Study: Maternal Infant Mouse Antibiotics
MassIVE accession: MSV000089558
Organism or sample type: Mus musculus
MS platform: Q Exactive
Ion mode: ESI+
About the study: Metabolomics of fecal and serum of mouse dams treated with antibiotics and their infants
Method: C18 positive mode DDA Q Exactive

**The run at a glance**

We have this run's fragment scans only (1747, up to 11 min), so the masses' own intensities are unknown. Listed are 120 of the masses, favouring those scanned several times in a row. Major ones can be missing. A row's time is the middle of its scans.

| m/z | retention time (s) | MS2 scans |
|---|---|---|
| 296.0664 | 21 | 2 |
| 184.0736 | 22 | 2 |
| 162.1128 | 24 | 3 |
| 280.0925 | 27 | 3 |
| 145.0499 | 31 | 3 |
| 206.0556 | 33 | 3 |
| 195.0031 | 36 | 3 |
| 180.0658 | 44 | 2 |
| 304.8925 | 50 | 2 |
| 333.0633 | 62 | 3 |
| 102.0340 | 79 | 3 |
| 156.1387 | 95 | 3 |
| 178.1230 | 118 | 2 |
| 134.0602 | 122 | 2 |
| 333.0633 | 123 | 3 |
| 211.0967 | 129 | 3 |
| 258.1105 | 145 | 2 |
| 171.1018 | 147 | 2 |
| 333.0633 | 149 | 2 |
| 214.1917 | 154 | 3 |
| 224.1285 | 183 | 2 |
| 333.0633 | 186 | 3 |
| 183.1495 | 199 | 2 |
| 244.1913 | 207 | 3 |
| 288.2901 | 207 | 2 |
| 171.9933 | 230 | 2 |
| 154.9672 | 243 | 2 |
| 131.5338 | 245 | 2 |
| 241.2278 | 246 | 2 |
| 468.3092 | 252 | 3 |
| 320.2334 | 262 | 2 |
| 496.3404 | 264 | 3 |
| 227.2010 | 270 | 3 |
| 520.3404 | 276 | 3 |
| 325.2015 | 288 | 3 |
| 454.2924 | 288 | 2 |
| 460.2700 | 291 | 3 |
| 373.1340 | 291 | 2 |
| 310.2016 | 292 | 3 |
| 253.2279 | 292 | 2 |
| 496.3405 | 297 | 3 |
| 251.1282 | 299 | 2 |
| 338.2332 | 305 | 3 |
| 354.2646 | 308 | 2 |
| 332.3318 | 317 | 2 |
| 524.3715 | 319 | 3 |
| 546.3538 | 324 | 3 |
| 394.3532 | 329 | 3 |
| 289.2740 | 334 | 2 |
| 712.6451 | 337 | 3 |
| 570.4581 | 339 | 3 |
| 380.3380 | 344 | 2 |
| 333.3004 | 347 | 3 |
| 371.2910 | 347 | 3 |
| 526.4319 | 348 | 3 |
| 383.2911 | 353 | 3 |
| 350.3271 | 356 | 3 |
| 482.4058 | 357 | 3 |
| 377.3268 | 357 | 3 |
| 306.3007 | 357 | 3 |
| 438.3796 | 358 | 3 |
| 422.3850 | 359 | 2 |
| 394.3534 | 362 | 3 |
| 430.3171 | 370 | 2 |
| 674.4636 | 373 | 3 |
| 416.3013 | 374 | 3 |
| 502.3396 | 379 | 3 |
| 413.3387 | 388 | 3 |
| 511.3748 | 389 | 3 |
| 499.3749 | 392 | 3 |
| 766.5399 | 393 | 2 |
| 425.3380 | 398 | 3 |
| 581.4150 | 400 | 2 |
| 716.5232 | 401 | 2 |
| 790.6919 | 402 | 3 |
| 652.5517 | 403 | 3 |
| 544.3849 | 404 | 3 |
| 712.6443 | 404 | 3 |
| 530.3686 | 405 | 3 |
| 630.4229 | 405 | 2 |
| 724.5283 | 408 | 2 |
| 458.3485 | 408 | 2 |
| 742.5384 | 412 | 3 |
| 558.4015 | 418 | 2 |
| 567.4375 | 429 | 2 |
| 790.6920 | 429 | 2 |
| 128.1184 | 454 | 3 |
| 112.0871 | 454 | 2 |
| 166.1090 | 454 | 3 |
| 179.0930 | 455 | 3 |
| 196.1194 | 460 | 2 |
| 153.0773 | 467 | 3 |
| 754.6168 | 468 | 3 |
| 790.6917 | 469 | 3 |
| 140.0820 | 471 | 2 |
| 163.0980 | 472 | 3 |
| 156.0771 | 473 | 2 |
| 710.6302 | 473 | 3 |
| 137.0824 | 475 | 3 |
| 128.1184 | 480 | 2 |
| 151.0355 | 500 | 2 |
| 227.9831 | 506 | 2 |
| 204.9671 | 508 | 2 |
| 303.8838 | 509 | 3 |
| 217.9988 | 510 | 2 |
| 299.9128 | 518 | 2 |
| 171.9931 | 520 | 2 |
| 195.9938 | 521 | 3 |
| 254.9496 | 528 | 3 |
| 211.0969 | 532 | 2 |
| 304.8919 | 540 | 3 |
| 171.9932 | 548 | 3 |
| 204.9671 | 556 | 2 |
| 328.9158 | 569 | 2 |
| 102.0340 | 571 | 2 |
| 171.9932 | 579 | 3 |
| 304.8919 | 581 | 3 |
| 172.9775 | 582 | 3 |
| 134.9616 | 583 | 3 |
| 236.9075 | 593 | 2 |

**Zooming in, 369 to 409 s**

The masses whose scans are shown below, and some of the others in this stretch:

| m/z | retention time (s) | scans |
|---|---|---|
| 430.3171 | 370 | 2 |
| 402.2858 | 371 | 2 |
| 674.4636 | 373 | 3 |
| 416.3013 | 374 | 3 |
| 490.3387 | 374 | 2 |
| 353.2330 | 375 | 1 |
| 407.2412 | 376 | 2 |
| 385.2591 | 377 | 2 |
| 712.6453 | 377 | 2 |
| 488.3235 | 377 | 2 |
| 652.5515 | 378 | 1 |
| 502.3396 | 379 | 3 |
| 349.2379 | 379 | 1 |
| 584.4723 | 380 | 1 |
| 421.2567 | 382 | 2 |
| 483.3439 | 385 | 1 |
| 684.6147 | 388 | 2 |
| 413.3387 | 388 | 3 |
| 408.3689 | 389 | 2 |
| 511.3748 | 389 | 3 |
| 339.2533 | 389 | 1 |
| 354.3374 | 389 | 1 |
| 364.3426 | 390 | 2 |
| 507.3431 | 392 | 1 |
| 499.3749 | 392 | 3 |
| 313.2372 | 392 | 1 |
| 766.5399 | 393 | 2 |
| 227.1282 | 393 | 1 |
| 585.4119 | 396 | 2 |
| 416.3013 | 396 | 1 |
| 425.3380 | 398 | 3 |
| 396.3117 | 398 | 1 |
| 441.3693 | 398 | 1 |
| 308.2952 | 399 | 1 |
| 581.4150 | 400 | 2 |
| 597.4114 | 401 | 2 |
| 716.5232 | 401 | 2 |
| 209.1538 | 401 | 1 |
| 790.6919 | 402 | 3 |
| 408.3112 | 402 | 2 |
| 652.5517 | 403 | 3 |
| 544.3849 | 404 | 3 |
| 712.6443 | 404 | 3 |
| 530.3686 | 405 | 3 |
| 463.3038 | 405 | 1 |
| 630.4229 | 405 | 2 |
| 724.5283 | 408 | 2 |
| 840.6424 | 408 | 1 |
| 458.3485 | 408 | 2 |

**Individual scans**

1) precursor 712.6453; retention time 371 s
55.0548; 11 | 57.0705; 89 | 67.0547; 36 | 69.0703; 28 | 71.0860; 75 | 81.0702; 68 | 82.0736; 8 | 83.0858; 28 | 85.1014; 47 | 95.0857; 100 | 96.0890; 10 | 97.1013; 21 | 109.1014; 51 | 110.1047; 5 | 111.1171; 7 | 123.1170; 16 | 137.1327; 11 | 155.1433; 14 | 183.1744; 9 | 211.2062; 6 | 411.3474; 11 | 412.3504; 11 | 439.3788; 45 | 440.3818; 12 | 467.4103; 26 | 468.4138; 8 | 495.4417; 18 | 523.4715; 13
[M+NH4]+ of TG 40:0, C43H82O6 (rule-based lipid annotation).
Annotated peaks:
523.4715 = C33H63O4+
495.4417 = C31H59O4+
467.4103 = C29H55O4+
439.3788 = C27H51O4+
411.3474 = C25H47O4+
211.2062 = C14H27O+
183.1744 = C12H23O+
155.1433 = C10H19O+
137.1327 = C10H17+
123.1170 = C9H15+
111.1171 = C8H15+
109.1014 = C8H13+
97.1013 = C7H13+
95.0857 = C7H11+
85.1014 = C6H13+
83.0858 = C6H11+
81.0702 = C6H9+
71.0860 = C5H11+
69.0703 = C5H9+
67.0547 = C5H7+
57.0705 = C4H9+
55.0548 = C4H7+

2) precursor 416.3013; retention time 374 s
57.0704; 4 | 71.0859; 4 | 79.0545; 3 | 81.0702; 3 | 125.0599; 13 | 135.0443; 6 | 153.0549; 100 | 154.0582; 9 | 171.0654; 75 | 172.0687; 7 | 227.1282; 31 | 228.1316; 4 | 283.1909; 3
Composition C22H42NO6+; not identified further. Likely class: Carboxylic acids and derivatives.
Annotated peaks:
227.1282 = C12H19O4+
171.0654 = C8H11O4+
153.0549 = C8H9O3+
135.0443 = C8H7O2+
125.0599 = C7H9O2+

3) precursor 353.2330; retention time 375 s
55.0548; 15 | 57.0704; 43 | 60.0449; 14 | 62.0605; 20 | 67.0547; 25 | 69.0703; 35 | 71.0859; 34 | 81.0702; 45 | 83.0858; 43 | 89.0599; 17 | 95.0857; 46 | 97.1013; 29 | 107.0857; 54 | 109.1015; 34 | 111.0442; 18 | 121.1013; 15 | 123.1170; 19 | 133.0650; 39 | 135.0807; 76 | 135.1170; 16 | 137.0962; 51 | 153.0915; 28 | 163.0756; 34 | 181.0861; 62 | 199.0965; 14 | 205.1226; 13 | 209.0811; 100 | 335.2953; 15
Composition C20H33O5+; not identified further.
Annotated peaks:
209.0811 = C11H13O4+
205.1226 = C13H17O2+
199.0965 = C10H15O4+
181.0861 = C10H13O3+
163.0756 = C10H11O2+
153.0915 = C9H13O2+
137.0962 = C9H13O+
135.1170 = C10H15+
135.0807 = C9H11O+
133.0650 = C9H9O+
123.1170 = C9H15+
121.1013 = C9H13+
111.0442 = C6H7O2+
109.1015 = C8H13+
107.0857 = C8H11+
97.1013 = C7H13+
95.0857 = C7H11+
83.0858 = C6H11+
81.0702 = C6H9+
71.0859 = C5H11+
69.0703 = C5H9+
67.0547 = C5H7+
57.0704 = C4H9+
55.0548 = C4H7+

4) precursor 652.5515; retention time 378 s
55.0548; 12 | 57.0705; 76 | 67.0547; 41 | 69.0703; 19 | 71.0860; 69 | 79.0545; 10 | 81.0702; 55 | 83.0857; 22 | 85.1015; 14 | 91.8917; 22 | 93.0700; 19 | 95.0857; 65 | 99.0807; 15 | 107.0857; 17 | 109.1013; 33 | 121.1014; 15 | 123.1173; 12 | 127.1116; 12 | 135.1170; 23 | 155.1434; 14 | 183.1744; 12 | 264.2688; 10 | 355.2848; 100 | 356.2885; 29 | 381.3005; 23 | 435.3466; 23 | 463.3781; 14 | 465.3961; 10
triacylglycerol; TG 36:2; C39H70O6; [M+NH4]+.
Annotated peaks:
463.3781 = C29H51O4+
435.3466 = C27H47O4+
381.3005 = C23H41O4+
355.2848 = C21H39O4+
264.2688 = C18H34N+
183.1744 = C12H23O+
155.1434 = C10H19O+
135.1170 = C10H15+
127.1116 = C8H15O+
123.1173 = C9H15+
121.1014 = C9H13+
109.1013 = C8H13+
107.0857 = C8H11+
99.0807 = C6H11O+
95.0857 = C7H11+
93.0700 = C7H9+
85.1015 = C6H13+
83.0857 = C6H11+
81.0702 = C6H9+
79.0545 = C6H7+
71.0860 = C5H11+
69.0703 = C5H9+
67.0547 = C5H7+
57.0705 = C4H9+
55.0548 = C4H7+

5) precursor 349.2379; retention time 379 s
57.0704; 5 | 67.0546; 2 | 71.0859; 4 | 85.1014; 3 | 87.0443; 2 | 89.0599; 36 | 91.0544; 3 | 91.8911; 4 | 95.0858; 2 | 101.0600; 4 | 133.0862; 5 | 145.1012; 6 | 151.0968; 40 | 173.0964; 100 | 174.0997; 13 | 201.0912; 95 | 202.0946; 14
Ion C21H33O4+, likely [M+H]+ of C21H32O4; structure open.
Annotated peaks:
173.0964 = C12H13O+
151.0968 = C6H15O4+
145.1012 = C11H13+
71.0859 = C5H11+
57.0704 = C4H9+

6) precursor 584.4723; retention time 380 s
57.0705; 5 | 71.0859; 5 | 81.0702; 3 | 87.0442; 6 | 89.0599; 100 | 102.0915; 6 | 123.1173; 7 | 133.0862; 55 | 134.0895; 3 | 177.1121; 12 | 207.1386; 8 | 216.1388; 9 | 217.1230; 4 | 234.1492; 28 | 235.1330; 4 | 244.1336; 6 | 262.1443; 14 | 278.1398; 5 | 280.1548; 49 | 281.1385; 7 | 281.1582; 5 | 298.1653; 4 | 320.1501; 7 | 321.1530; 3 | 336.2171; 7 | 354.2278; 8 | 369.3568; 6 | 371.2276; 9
Composition C30H66NO9+; not identified further. Likely class: Organooxygen compounds.
Annotated peaks:
371.2276 = C16H35O9+
235.1330 = C14H19O3+
234.1492 = C14H20NO2+
216.1388 = C14H18NO+
207.1386 = C13H19O2+
177.1121 = C8H17O4+
133.0862 = C6H13O3+
123.1173 = C9H15+
89.0599 = C4H9O2+
87.0442 = C4H7O2+
71.0859 = C5H11+
57.0705 = C4H9+

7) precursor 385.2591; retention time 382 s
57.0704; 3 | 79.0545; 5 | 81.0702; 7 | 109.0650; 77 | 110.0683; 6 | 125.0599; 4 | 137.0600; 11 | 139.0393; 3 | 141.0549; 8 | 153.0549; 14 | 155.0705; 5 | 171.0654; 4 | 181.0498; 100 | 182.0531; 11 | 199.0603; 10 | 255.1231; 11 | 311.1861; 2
Ion C21H37O6+, likely [M+H]+ of C21H36O6; structure open.
Annotated peaks:
255.1231 = C13H19O5+
199.0603 = C9H11O5+
181.0498 = C9H9O4+
171.0654 = C8H11O4+
155.0705 = C8H11O3+
153.0549 = C8H9O3+
141.0549 = C7H9O3+
137.0600 = C8H9O2+
109.0650 = C7H9O+
81.0702 = C6H9+
79.0545 = C6H7+
Ranked candidates for C21H36O6 [M+H]+:
tributyl cyclohexane-1,2,3-tricarboxylate, CCCCOC(=O)C1CCCC(C(=O)OCCCC)C1C(=O)OCCCC 22%
tributyl cyclohexane-1,2,4-tricarboxylate, CCCCOC(=O)C1CCC(C(=O)OCCCC)C(C(=O)OCCCC)C1 15%
tris(2-methylpropyl) cyclohexane-1,2,3-tricarboxylate, CC(C)COC(=O)C1CCCC(C(=O)OCC(C)C)C1C(=O)OCC(C)C 9%
tributyl cyclohexane-1,3,5-tricarboxylate, CCCCOC(=O)C1CC(C(=O)OCCCC)CC(C(=O)OCCCC)C1 6%
tris(2-methylpropyl) cyclohexane-1,2,4-tricarboxylate, CC(C)COC(=O)C1CCC(C(=O)OCC(C)C)C(C(=O)OCC(C)C)C1 6%
not listed 42%

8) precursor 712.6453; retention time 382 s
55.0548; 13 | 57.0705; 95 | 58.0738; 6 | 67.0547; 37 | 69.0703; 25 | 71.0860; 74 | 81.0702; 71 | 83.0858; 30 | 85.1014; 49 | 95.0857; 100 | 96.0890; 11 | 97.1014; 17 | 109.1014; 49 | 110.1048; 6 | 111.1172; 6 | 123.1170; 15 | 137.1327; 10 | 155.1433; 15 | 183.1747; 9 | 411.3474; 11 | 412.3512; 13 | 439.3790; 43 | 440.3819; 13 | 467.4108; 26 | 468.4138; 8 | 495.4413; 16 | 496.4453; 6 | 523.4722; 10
Level 3: TG 40:0 | C43H82O6 | [M+NH4]+.
Annotated peaks:
523.4722 = C33H63O4+
495.4413 = C31H59O4+
467.4108 = C29H55O4+
439.3790 = C27H51O4+
411.3474 = C25H47O4+
183.1747 = C12H23O+
155.1433 = C10H19O+
137.1327 = C10H17+
123.1170 = C9H15+
111.1172 = C8H15+
109.1014 = C8H13+
97.1014 = C7H13+
95.0857 = C7H11+
85.1014 = C6H13+
83.0858 = C6H11+
81.0702 = C6H9+
71.0860 = C5H11+
69.0703 = C5H9+
67.0547 = C5H7+
57.0705 = C4H9+
55.0548 = C4H7+

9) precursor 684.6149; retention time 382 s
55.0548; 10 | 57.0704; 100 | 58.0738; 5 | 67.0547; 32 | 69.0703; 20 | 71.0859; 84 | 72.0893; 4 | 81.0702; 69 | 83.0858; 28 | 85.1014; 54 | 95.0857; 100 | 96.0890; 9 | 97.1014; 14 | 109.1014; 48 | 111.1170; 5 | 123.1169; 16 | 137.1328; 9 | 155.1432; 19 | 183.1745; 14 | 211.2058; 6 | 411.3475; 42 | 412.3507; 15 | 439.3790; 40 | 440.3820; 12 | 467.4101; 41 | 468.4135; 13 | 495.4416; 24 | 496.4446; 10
Lipid: TG 38:0 (C41H78O6, [M+NH4]+).
Annotated peaks:
495.4416 = C31H59O4+
467.4101 = C29H55O4+
439.3790 = C27H51O4+
411.3475 = C25H47O4+
211.2058 = C14H27O+
183.1745 = C12H23O+
155.1432 = C10H19O+
137.1328 = C10H17+
123.1169 = C9H15+
111.1170 = C8H15+
109.1014 = C8H13+
97.1014 = C7H13+
95.0857 = C7H11+
85.1014 = C6H13+
83.0858 = C6H11+
81.0702 = C6H9+
71.0859 = C5H11+
69.0703 = C5H9+
67.0547 = C5H7+
57.0704 = C4H9+
55.0548 = C4H7+

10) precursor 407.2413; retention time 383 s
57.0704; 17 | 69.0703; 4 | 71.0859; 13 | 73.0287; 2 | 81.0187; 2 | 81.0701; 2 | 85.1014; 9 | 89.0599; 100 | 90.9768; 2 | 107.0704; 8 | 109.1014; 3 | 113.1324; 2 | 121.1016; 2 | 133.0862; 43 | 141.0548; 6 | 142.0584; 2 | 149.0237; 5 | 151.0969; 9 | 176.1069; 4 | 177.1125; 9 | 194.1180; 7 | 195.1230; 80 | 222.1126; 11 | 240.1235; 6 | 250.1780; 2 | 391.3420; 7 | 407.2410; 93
Comes out with scan 7, and the two masses fit one molecule, C21H36O6, as [M+H]+ there and [M+Na]+ here. That would make the ion C21H36NaO6+.
Annotated peaks:
407.2410 = C21H36NaO6+ (precursor)
195.1230 = C8H19O5+
151.0969 = C6H15O4+
149.0237 = C8H5O3+
141.0548 = C7H9O3+
107.0704 = C4H11O3+
85.1014 = C6H13+
71.0859 = C5H11+
69.0703 = C5H9+
57.0704 = C4H9+

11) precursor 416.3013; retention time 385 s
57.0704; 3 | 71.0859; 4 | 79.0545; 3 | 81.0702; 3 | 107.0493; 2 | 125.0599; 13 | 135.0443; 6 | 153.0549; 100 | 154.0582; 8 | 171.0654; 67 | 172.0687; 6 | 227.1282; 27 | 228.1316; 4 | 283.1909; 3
Composition C22H42NO6+; not identified further. Likely class: Carboxylic acids and derivatives.
Annotated peaks:
227.1282 = C12H19O4+
171.0654 = C8H11O4+
153.0549 = C8H9O3+
135.0443 = C8H7O2+
125.0599 = C7H9O2+

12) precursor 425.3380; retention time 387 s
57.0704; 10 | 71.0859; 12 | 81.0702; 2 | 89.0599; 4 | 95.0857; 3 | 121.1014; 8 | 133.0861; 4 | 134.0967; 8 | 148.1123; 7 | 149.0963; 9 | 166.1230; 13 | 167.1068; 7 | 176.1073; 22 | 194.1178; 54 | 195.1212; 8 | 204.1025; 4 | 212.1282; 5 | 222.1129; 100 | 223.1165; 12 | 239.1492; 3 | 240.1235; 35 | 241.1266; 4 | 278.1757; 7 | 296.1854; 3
Ion C24H45N2O4+, likely [M+NH4]+ of C24H41NO4; structure open.
Annotated peaks:
240.1235 = C12H18NO4+
222.1129 = C12H16NO3+
212.1282 = C11H18NO3+
194.1178 = C11H16NO2+
176.1073 = C11H14NO+
167.1068 = C10H15O2+
166.1230 = C10H16NO+
149.0963 = C10H13O+
148.1123 = C10H14N+
134.0967 = C9H12N+
121.1014 = C9H13+
71.0859 = C5H11+
57.0704 = C4H9+

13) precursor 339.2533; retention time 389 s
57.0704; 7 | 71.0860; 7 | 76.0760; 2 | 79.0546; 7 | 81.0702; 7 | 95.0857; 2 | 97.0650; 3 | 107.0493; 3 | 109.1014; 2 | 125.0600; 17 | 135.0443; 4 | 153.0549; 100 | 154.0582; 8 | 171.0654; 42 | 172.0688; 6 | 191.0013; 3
Ion C20H35O4+, likely [M+H]+ of C20H34O4; structure open.
Annotated peaks:
171.0654 = C8H11O4+
153.0549 = C8H9O3+
135.0443 = C8H7O2+
125.0600 = C7H9O2+
81.0702 = C6H9+
79.0546 = C6H7+
71.0860 = C5H11+
57.0704 = C4H9+

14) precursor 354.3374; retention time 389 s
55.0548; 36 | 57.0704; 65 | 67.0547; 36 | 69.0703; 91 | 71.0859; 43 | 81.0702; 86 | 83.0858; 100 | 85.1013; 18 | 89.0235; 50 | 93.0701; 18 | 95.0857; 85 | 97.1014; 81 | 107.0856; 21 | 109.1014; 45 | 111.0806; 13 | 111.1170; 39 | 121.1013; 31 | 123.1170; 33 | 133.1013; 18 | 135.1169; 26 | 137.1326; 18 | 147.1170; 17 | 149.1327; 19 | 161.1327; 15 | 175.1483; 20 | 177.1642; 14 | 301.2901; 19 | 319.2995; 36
Composition C22H44NO2+; not identified further.
Annotated peaks:
319.2995 = C22H39O+ (H2O + NH3 lost)
301.2901 = C22H37+ (2 H2O + NH3 lost)
177.1642 = C13H21+
175.1483 = C13H19+
161.1327 = C12H17+
149.1327 = C11H17+
147.1170 = C11H15+
137.1326 = C10H17+
135.1169 = C10H15+
133.1013 = C10H13+
123.1170 = C9H15+
121.1013 = C9H13+
111.1170 = C8H15+
111.0806 = C7H11O+
109.1014 = C8H13+
107.0856 = C8H11+
97.1014 = C7H13+
95.0857 = C7H11+
93.0701 = C7H9+
85.1013 = C6H13+
83.0858 = C6H11+
81.0702 = C6H9+
71.0859 = C5H11+
69.0703 = C5H9+
67.0547 = C5H7+
57.0704 = C4H9+
55.0548 = C4H7+

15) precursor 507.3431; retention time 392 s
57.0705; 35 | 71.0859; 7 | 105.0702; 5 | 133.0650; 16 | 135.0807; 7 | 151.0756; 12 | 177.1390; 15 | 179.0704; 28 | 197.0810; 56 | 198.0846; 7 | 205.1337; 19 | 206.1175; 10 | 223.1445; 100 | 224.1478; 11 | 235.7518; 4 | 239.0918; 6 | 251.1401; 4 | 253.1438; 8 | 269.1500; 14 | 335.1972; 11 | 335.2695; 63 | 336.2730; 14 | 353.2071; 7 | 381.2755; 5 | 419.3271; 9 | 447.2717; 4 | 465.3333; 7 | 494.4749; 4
Tentative formulas, best first: C28H47N2O6+ 0.58. Under C28H47N2O6+: peaks explained: 465.3333 C26H45N2O5+, 419.3271 C25H43N2O3+, 381.2755 C21H37N2O4+, 353.2071 C18H29N2O5+, 335.2695 C20H35N2O2+, 335.1972 C18H27N2O4+, 269.1500 C13H21N2O4+, 253.1438 C14H21O4+, 251.1401 C13H19N2O3+, 239.0918 C12H15O5+, 223.1445 C12H19N2O2+, 206.1175 C12H16NO2+, 205.1337 C12H17N2O+, 197.0810 C10H13O4+, 179.0704 C10H11O3+, 177.1390 C11H17N2+, 151.0756 C9H11O2+, 135.0807 C9H11O+, 133.0650 C9H9O+, 105.0702 C8H9+, 71.0859 C5H11+, 57.0705 C4H9+.

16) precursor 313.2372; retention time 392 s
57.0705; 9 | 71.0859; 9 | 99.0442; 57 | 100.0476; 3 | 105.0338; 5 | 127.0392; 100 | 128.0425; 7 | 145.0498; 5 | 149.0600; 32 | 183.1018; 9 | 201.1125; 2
Ion C18H33O4+, likely [M+H]+ of C18H32O4; structure open. Likely class: Fatty Acyls.
Annotated peaks:
183.1018 = C10H15O3+
149.0600 = C9H9O2+
145.0498 = C6H9O4+
127.0392 = C6H7O3+
105.0338 = C7H5O+
99.0442 = C5H7O2+
71.0859 = C5H11+
57.0705 = C4H9+

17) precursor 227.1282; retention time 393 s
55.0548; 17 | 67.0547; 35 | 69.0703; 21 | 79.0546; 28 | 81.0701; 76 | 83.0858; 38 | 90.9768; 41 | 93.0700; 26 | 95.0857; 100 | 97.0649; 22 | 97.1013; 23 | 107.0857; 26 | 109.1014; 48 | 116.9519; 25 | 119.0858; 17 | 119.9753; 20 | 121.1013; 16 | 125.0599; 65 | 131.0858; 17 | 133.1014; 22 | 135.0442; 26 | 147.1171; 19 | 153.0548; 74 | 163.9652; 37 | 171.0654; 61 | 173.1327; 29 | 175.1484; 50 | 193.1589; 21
Composition C12H19O4+; not identified further.
Annotated peaks:
171.0654 = C8H11O4+ (C4H8 lost)
153.0548 = C8H9O3+ (C4H10O lost)
147.1171 = C11H15+ (CH4O4 lost)
133.1014 = C10H13+ (C2H6O4 lost)
131.0858 = C10H11+
125.0599 = C7H9O2+
121.1013 = C9H13+
119.0858 = C9H11+
109.1014 = C8H13+
107.0857 = C8H11+
97.1013 = C7H13+
97.0649 = C6H9O+
95.0857 = C7H11+
93.0700 = C7H9+
83.0858 = C6H11+
81.0701 = C6H9+
79.0546 = C6H7+
69.0703 = C5H9+
67.0547 = C5H7+
55.0548 = C4H7+

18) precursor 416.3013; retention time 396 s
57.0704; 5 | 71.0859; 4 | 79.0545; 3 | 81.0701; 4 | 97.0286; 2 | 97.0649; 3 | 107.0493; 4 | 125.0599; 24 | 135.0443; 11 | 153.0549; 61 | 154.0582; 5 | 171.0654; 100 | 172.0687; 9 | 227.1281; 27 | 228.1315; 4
Composition C22H42NO6+; not identified further. Likely class: Carboxylic acids and derivatives.
Annotated peaks:
227.1281 = C12H19O4+
171.0654 = C8H11O4+
153.0549 = C8H9O3+
135.0443 = C8H7O2+
125.0599 = C7H9O2+
71.0859 = C5H11+
57.0704 = C4H9+

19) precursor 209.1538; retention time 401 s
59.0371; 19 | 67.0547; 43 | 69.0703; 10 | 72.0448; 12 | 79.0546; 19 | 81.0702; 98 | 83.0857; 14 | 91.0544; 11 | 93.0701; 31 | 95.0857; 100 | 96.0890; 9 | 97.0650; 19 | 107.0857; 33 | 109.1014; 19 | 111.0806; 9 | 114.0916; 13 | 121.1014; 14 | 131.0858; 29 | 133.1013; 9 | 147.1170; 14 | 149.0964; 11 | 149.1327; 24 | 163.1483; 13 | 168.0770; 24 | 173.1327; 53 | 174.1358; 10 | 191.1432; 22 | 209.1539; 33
Composition C13H21O2+; not identified further.
Annotated peaks:
209.1539 = C13H21O2+ (precursor)
191.1432 = C13H19O+ (H2O lost)
173.1327 = C13H17+ (2 H2O lost)
163.1483 = C12H19+ (CH2O2 lost)
149.1327 = C11H17+ (C2H4O2 lost)
149.0964 = C10H13O+ (C3H8O lost)
147.1170 = C11H15+ (C2H6O2 lost)
133.1013 = C10H13+ (C3H8O2 lost)
131.0858 = C10H11+
121.1014 = C9H13+ (C4H8O2 lost)
111.0806 = C7H11O+ (C6H10O lost)
109.1014 = C8H13+
107.0857 = C8H11+
97.0650 = C6H9O+
95.0857 = C7H11+
93.0701 = C7H9+
91.0544 = C7H7+
83.0857 = C6H11+
81.0702 = C6H9+
79.0546 = C6H7+
69.0703 = C5H9+
67.0547 = C5H7+

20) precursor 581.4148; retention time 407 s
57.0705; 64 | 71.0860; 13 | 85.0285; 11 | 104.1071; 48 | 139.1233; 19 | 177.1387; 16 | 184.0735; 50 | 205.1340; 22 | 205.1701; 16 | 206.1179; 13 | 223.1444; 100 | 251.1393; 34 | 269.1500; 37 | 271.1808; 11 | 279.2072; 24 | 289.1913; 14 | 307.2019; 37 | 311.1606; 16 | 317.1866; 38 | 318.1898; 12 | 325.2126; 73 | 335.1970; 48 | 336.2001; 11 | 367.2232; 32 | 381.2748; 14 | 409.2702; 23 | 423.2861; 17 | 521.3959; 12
Low-mass fragments fit 139.1233 C8H15N2+, 104.1071 C5H14NO+, 85.0285 C4H5O2+, 71.0860 C5H11+, 57.0705 C4H9+. Possible markers: 104.1071 (choline).

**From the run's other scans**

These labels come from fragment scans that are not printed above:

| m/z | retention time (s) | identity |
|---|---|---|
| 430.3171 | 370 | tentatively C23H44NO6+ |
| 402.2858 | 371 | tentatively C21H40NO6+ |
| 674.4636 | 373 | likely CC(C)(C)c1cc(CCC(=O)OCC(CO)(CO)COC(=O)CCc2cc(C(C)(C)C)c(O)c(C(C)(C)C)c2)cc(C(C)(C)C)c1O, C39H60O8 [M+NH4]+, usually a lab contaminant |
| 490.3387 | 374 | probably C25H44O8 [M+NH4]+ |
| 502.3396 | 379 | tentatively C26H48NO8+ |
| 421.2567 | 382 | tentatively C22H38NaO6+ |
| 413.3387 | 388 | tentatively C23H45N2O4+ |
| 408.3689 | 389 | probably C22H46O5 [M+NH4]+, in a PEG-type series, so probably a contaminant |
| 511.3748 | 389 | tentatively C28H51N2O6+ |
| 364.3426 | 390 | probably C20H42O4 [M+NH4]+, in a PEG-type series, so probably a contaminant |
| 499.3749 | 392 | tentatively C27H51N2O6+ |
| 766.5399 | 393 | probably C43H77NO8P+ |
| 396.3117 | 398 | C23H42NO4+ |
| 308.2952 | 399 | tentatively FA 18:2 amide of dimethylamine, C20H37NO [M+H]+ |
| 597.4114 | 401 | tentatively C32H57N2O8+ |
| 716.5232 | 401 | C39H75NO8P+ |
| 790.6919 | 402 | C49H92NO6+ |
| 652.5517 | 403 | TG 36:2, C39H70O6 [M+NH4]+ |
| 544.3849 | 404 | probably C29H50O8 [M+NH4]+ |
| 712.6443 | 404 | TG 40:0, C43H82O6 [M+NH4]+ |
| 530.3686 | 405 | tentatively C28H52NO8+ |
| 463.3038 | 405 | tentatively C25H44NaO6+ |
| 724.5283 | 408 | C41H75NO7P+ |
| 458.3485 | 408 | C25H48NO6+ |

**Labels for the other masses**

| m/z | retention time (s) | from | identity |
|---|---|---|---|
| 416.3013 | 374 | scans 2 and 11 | C22H42NO6+ |
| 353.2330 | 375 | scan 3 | C20H33O5+ |
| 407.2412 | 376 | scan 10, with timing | probably [M+Na]+ of the molecule that gives 385.2591 (C21H36O6) |
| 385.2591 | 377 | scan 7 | probably C21H36O6 [M+H]+ |
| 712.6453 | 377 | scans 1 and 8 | TG 40:0, C43H82O6 [M+NH4]+ |
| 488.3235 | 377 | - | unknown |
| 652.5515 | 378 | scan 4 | TG 36:2, C39H70O6 [M+NH4]+ |
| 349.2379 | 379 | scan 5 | probably C21H32O4 [M+H]+ |
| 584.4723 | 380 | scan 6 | C30H66NO9+, in a PEG-type series, so probably a contaminant |
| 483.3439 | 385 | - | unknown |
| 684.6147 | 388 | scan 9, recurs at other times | TG 38:0, C41H78O6 [M+NH4]+ (perhaps background, or a peak's tail) |
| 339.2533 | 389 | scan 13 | probably C20H34O4 [M+H]+ |
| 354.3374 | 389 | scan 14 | C22H44NO2+ |
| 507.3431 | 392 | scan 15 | unknown |
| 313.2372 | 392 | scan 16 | probably C18H32O4 [M+H]+ |
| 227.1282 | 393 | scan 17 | C12H19O4+ |
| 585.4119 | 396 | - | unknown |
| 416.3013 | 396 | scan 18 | C22H42NO6+ |
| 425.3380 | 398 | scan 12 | probably C24H41NO4 [M+NH4]+ |
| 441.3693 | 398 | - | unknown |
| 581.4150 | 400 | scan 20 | unknown |
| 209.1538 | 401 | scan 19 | C13H21O2+ |
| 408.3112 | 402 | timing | probably [M+H]+ of the molecule that gives 425.3380 (C24H41NO4) |
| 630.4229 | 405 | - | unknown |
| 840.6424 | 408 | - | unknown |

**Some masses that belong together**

- At 377 s, 2 masses probably come from one molecule, C21H36O6: 385.2591 [M+H]+ and 407.2412 [M+Na]+.
- At 398 s, 2 masses probably come from one molecule, C24H41NO4: 425.3380 [M+NH4]+ and 408.3112 [M+H]+.